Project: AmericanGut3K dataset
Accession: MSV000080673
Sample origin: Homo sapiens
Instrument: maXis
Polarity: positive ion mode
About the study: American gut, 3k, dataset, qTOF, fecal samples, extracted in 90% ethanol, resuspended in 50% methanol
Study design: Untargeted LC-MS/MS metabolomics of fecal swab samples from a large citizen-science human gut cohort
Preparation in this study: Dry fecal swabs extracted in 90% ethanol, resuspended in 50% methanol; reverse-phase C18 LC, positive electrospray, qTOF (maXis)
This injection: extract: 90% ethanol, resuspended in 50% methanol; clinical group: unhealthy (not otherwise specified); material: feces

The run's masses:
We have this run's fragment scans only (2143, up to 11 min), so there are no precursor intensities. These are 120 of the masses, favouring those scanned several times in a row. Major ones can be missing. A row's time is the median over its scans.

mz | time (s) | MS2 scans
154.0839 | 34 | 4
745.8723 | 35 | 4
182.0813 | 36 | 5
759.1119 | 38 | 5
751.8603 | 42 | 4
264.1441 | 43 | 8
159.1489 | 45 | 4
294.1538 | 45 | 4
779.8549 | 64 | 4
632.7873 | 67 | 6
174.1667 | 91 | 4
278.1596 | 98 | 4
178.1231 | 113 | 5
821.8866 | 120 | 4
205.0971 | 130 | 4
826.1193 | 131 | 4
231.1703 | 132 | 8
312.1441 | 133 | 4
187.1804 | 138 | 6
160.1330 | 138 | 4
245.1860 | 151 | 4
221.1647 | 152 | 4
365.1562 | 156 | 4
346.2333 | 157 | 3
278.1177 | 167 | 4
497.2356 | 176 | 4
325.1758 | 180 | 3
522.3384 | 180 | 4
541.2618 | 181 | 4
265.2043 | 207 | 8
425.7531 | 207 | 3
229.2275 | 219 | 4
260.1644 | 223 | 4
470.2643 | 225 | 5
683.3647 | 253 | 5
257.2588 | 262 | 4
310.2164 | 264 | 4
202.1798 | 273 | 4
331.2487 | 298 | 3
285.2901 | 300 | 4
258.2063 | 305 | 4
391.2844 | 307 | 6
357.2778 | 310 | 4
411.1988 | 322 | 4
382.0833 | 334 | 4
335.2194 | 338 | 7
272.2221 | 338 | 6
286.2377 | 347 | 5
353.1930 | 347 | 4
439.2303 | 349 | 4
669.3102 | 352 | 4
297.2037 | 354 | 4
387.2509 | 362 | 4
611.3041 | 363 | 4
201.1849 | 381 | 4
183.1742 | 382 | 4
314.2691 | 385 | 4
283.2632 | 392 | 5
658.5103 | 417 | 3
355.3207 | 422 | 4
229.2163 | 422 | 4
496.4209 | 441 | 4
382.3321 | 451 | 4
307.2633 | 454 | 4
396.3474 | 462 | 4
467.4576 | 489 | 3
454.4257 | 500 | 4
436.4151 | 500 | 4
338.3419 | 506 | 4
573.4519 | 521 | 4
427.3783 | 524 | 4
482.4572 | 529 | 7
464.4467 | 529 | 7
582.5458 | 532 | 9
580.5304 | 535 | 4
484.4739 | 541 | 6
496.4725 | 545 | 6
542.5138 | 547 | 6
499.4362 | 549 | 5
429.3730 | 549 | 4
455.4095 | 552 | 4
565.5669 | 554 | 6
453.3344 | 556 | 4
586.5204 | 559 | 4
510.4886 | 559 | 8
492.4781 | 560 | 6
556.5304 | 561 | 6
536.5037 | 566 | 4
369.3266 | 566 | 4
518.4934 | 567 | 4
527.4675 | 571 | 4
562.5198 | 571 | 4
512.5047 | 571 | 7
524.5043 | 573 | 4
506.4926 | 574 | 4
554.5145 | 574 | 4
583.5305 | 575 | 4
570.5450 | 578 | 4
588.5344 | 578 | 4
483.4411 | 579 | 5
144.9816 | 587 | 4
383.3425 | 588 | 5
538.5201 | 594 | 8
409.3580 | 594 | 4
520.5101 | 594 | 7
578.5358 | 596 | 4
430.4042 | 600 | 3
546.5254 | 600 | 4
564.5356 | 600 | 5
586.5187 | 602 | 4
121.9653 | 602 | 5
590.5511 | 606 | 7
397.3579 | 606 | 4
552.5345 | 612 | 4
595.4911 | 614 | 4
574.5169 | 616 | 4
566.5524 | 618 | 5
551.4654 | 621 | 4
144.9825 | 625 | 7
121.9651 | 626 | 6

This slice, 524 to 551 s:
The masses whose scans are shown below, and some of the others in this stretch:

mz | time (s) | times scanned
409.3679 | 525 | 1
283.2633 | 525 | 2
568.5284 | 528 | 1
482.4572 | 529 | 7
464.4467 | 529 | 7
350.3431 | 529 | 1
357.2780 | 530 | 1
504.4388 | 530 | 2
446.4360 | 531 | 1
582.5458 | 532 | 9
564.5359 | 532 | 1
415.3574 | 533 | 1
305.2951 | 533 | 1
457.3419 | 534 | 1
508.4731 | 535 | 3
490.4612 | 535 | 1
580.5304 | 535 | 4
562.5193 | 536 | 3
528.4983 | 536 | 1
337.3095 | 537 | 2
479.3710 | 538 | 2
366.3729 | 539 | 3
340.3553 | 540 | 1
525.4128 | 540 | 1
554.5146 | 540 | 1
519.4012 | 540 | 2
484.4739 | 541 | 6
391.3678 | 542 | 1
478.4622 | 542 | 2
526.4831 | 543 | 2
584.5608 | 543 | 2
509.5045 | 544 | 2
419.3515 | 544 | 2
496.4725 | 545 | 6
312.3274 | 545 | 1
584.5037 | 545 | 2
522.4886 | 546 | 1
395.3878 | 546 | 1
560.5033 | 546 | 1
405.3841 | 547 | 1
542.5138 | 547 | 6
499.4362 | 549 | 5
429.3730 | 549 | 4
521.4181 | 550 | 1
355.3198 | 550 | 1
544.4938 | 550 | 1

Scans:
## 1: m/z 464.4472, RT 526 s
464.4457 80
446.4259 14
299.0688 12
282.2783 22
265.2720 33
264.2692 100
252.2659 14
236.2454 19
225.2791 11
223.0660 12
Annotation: Best ion formula, uncertain: C30H58NO2+.

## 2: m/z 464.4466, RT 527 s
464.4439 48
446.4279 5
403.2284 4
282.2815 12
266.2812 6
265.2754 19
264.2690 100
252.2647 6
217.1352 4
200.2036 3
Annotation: Best ion formula, uncertain: C30H58NO2+. This scan alone may not settle the call.

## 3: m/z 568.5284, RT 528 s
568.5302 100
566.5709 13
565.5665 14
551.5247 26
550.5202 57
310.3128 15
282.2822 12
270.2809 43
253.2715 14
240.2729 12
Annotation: Best ion formula, uncertain: C35H70NO4+. This scan alone may not settle the call.

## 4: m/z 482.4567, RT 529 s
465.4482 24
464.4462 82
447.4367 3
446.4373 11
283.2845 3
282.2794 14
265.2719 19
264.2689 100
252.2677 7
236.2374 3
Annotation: Cer 18:1;O2/12:0, C30H59NO3, [M+H]+; ceramide by its class-specific fragments.
Assigned peaks:
252.2677 C17H34N+
464.4462 C30H58NO2+ (loss of H2O)

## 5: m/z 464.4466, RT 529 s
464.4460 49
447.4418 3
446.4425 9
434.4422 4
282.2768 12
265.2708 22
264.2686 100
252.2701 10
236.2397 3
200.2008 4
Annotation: Appears at about the same time as scan 4, and together they fit one molecule, C30H59NO3, as [M+H]+ there and [M+H-H2O]+ here. So this ion is probably C30H58NO2+.
Assigned peaks:
264.2686 C18H34N+
464.4460 C30H58NO2+ (precursor)

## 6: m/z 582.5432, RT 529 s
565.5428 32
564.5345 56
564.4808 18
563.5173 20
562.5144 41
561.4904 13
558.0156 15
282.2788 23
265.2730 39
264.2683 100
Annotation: C36H72NO4+; most likely C36H71NO4 as [M+H]+. No structure assigned. This scan alone may not settle the call.
Assigned peaks:
264.2683 C18H34N+
282.2788 C18H36NO+
564.5345 C36H70NO3+ (loss of H2O)

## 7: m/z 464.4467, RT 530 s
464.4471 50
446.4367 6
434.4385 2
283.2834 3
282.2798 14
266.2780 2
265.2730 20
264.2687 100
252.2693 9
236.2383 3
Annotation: Elutes with scan 4, and together they fit one molecule, C30H59NO3, as [M+H]+ there and [M+H-H2O]+ here. The ion is then C30H58NO2+.
Assigned peaks:
264.2687 C18H34N+
464.4471 C30H58NO2+ (precursor)

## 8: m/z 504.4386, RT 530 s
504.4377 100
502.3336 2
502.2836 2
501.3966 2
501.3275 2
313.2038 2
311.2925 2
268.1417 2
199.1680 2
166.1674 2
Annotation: Comes out with scan 4, and together they fit one molecule, C30H59NO3, as [M+H]+ there and [M+Na]+ here. That would make the ion C30H59NNaO3+.

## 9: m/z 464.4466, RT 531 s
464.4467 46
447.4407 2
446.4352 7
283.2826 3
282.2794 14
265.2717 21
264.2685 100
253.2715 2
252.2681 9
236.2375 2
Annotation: Comes out with scan 4, and the two masses fit one molecule, C30H59NO3, as [M+H]+ there and [M+H-H2O]+ here. That would make the ion C30H58NO2+.
Assigned peaks:
252.2681 C17H34N+
264.2685 C18H34N+
446.4352 C30H56NO+ (loss of H2O)
464.4467 C30H58NO2+ (precursor)

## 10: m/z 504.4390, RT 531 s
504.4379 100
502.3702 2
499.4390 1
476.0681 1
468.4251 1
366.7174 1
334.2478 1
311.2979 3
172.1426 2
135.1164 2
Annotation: Comes out with scan 4, and together they fit one molecule, C30H59NO3, as [M+H]+ there and [M+Na]+ here. That would make the ion C30H59NNaO3+.

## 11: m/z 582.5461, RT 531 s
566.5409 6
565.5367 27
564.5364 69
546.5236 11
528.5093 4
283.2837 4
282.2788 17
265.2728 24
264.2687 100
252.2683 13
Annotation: A weak lead: Cer 36:1;O3, C36H71NO4, [M+H]+. This scan alone may not settle the call.
Assigned peaks:
252.2683 C17H34N+
264.2687 C18H34N+
282.2788 C18H36NO+
546.5236 C36H68NO2+ (loss of 2 H2O)

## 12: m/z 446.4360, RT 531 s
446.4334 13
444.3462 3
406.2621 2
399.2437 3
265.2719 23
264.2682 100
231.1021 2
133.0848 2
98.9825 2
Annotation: Appears at about the same time as scan 4, and together they fit one molecule, C30H59NO3, as [M+H]+ there and [M+H-2H2O]+ here. So this ion is probably C30H56NO+.
Assigned peaks:
264.2682 C18H34N+
446.4334 C30H56NO+ (precursor)

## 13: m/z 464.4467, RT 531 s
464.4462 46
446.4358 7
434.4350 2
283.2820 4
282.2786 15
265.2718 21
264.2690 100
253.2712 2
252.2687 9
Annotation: Comes out with scan 4, and the two masses fit one molecule, C30H59NO3, as [M+H]+ there and [M+H-H2O]+ here. That would make the ion C30H58NO2+.

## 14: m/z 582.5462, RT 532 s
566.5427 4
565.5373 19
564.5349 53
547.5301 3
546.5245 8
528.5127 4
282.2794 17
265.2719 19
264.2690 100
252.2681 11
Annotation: Composition C36H72NO4+; not identified further.

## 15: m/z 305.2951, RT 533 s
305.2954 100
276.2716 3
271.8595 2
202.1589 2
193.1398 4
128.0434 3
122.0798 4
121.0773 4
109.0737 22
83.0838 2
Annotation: Best ion formula, uncertain: C20H37N2+. This scan alone may not settle the call.

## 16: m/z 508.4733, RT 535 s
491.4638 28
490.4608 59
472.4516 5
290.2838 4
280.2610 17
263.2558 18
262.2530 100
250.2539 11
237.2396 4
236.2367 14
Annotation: A weak lead: Cer 32:2;O2, C32H61NO3, [M+H]+.
Assigned peaks:
236.2367 C16H30N+
262.2530 C18H32N+
290.2838 C20H36N+
490.4608 C32H60NO2+ (loss of H2O)

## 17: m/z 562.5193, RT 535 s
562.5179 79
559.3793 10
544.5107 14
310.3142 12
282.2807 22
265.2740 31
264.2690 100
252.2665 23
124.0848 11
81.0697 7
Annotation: Composition C36H68NO3+; not identified further. This scan alone may not settle the call.

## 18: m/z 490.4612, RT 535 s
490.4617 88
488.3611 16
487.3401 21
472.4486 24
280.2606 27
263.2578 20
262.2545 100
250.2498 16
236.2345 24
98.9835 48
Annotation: Elutes with scan 16, and together they fit one molecule, C32H61NO3, as [M+H]+ there and [M+H-H2O]+ here. The ion is then C32H60NO2+.

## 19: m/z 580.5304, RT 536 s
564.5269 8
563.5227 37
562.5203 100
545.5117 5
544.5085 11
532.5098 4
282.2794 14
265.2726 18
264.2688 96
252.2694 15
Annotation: Composition C36H70NO4+; not identified further.

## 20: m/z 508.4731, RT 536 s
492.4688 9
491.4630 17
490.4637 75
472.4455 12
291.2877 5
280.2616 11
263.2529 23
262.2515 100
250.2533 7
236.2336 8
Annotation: Best ion formula, uncertain: C32H62NO3+. This scan alone may not settle the call.

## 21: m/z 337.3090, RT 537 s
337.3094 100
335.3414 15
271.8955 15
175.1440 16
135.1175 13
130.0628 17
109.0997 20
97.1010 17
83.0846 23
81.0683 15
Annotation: Small ions: 97.1010 C7H13+.

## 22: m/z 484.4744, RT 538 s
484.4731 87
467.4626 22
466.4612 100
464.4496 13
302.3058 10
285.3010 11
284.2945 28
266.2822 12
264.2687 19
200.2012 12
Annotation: A weak lead: Cer 30:0;O2, C30H61NO3, [M+H]+.
Assigned peaks:
200.2012 C12H26NO+
264.2687 C18H34N+
284.2945 C18H38NO+
466.4612 C30H60NO2+ (loss of H2O)
484.4731 C30H62NO3+ (precursor)

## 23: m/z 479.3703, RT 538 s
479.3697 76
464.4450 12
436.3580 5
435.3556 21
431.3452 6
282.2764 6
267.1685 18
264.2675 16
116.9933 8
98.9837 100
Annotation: Best ion formula, uncertain: C27H52NaO5+.

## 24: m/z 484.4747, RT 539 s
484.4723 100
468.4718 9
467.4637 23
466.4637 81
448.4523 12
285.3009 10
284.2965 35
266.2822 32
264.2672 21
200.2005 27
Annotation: A weak lead: Cer 30:0;O2, C30H61NO3, [M+H]+.

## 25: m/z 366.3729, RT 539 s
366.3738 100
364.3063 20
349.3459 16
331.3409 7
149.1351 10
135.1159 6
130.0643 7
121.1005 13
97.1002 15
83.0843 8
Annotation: Composition C24H48NO+; not identified further.

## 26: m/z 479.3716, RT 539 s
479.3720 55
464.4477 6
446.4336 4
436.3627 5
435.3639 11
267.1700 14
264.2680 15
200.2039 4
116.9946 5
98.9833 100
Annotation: Best ion formula, uncertain: C27H52NaO5+. This ion alone may not settle the call.

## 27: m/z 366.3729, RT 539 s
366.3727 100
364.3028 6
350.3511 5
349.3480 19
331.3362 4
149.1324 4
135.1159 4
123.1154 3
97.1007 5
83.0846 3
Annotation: Best ion formula, uncertain: C24H48NO+. This scan alone may not settle the call.

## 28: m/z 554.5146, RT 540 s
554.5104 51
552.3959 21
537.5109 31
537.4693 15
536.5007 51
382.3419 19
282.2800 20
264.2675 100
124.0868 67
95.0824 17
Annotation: Likely the lipid Cer 34:1;O3 (C34H67NO4, [M+H]+).

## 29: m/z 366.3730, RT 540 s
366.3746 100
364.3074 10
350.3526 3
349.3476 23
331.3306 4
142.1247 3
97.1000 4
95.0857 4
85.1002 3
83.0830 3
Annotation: Small ions: 95.0857 C7H11+.

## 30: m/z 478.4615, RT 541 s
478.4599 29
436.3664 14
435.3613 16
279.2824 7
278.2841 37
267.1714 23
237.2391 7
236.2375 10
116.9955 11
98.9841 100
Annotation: Best ion formula, uncertain: C31H60NO2+. This ion alone may not settle the call. Much of the strong signal is not assigned to this ion.

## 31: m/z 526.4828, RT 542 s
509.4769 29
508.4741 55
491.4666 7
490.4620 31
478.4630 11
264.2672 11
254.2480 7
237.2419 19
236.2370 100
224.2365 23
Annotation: Composition C32H64NO4+; not identified further.
Assigned peaks:
224.2365 C15H30N+
236.2370 C16H30N+
254.2480 C16H32NO+
264.2672 C18H34N+
490.4620 C32H60NO2+ (loss of 2 H2O)

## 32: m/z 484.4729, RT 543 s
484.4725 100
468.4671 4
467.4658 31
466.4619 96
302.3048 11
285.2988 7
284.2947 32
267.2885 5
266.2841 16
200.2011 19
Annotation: Cer 30:0;O2, C30H61NO3, [M+H]+ (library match). Belongs to ceramide.
Assigned peaks:
200.2011 C12H26NO+
266.2841 C18H36N+
284.2947 C18H38NO+
302.3048 C18H40NO2+
466.4619 C30H60NO2+ (loss of H2O)
484.4725 C30H62NO3+ (precursor)

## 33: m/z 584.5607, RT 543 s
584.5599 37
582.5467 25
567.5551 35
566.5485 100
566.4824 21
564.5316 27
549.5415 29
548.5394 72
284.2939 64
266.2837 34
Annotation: A weak lead: Cer 36:0;O3, C36H73NO4, [M+H]+.
Assigned peaks:
266.2837 C18H36N+
284.2939 C18H38NO+
548.5394 C36H70NO2+ (loss of 2 H2O)
566.5485 C36H72NO3+ (loss of H2O)
584.5599 C36H74NO4+ (precursor)

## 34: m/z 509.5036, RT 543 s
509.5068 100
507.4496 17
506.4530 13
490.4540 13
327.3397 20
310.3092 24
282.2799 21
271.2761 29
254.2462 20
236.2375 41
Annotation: Unassigned.

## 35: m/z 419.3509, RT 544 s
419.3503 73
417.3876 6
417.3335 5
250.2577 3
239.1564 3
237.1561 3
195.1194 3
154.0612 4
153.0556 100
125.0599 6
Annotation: Best ion formula, uncertain: C27H47O3+. This scan alone may not settle the call.

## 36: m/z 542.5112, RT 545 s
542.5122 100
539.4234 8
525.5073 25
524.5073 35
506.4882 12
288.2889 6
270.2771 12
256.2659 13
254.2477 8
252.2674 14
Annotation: Neutral losses: 2 H2O to 506.4882.

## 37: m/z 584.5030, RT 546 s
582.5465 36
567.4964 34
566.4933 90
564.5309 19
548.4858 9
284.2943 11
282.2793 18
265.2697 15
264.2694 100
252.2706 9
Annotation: Best ion formula, uncertain: C38H66NO3+. This scan alone may not settle the call.

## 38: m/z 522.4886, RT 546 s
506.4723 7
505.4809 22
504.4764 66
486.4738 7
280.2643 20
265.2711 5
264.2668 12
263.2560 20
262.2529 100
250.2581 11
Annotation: C33H64NO3+; most likely C33H63NO3 as [M+H]+. No structure assigned. This scan alone may not settle the call.
Assigned peaks:
262.2529 C18H32N+
504.4764 C33H62NO2+ (loss of H2O)

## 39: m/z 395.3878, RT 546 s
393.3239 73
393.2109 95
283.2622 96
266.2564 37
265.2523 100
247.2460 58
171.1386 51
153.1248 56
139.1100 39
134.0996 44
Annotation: Best ion formula, uncertain: C26H51O2+.

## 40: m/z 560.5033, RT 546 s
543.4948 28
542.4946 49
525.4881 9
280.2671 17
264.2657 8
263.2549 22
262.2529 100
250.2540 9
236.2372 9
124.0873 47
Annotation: Best ion formula, uncertain: C36H66NO3+.
Assigned peaks:
236.2372 C16H30N+
262.2529 C18H32N+

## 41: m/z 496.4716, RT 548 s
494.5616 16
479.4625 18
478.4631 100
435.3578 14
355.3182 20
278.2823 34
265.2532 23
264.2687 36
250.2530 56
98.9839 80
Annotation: Composition C31H62NO3+; not identified further.

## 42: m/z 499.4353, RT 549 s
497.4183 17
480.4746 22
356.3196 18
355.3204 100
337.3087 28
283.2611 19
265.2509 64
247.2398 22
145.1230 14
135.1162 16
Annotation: C30H59O5+; most likely C30H58O5 as [M+H]+. No structure assigned.
Assigned peaks:
135.1162 C10H15+
265.2509 C18H33O+
337.3087 C22H41O2+
355.3204 C22H43O3+

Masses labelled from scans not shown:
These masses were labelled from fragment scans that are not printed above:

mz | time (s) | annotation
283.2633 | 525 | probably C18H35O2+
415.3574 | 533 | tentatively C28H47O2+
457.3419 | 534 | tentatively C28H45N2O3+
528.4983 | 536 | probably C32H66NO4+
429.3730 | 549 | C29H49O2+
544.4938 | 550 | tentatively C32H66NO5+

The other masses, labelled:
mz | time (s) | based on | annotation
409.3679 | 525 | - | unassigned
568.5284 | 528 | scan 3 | tentatively C35H70NO4+
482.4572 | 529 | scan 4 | Cer 18:1;O2/12:0, C30H59NO3 [M+H]+
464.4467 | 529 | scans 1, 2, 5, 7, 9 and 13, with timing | probably [M+H-H2O]+ of the molecule that gives 482.4572 (Cer 18:1;O2/12:0)
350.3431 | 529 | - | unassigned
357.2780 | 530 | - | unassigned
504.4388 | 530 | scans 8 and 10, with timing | probably [M+Na]+ of the molecule that gives 482.4572 (Cer 18:1;O2/12:0)
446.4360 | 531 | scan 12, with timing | probably [M+H-2H2O]+ of the molecule that gives 482.4572 (Cer 18:1;O2/12:0)
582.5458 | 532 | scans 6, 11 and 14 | tentatively Cer 36:1;O3, C36H71NO4 [M+H]+
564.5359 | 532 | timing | probably [M+H-H2O]+ of the molecule that gives 582.5458 (tentatively Cer 36:1;O3)
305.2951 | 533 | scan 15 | tentatively C20H37N2+
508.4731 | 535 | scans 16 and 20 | tentatively Cer 32:2;O2, C32H61NO3 [M+H]+
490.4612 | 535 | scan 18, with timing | probably [M+H-H2O]+ of the molecule that gives 508.4731 (tentatively Cer 32:2;O2)
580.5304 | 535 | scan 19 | probably C36H70NO4+
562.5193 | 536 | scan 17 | probably C36H68NO3+
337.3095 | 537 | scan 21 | unassigned
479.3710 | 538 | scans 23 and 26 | tentatively C27H52NaO5+
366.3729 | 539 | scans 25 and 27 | probably C24H48NO+
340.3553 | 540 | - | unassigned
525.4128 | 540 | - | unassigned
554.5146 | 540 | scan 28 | likely Cer 34:1;O3, C34H67NO4 [M+H]+
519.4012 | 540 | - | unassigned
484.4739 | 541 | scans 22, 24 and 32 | putatively Cer 30:0;O2, C30H61NO3 [M+H]+
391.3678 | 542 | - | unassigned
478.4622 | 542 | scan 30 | tentatively C31H60NO2+ (the spectrum may be mixed)
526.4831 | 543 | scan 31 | C32H64NO4+
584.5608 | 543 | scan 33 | tentatively Cer 36:0;O3, C36H73NO4 [M+H]+
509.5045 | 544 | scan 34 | unassigned
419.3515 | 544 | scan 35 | tentatively C27H47O3+
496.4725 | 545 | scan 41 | probably C31H62NO3+
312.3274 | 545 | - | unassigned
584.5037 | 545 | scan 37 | tentatively C38H66NO3+
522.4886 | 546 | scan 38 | probably C33H63NO3 [M+H]+
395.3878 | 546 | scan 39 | tentatively C26H51O2+
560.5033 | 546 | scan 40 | tentatively C36H66NO3+
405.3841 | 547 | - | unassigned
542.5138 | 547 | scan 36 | unassigned
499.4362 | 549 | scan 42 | probably C30H58O5 [M+H]+
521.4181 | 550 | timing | probably [M+Na]+ of the molecule that gives 499.4362 (C30H58O5)
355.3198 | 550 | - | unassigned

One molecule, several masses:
- At 529 s, 4 masses probably come from one molecule, Cer 18:1;O2/12:0 (C30H59NO3): 482.4572 [M+H]+, 504.4388 [M+Na]+, 464.4467 [M+H-H2O]+ and 446.4360 [M+H-2H2O]+.
- At 532 s, 2 masses probably come from one molecule, tentatively Cer 36:1;O3 (C36H71NO4): 582.5458 [M+H]+ and 564.5359 [M+H-H2O]+.
- At 535 s, 2 masses probably come from one molecule, tentatively Cer 32:2;O2 (C32H61NO3): 508.4731 [M+H]+ and 490.4612 [M+H-H2O]+.
- At 549 s, 2 masses probably come from one molecule, C30H58O5: 499.4362 [M+H]+ and 521.4181 [M+Na]+.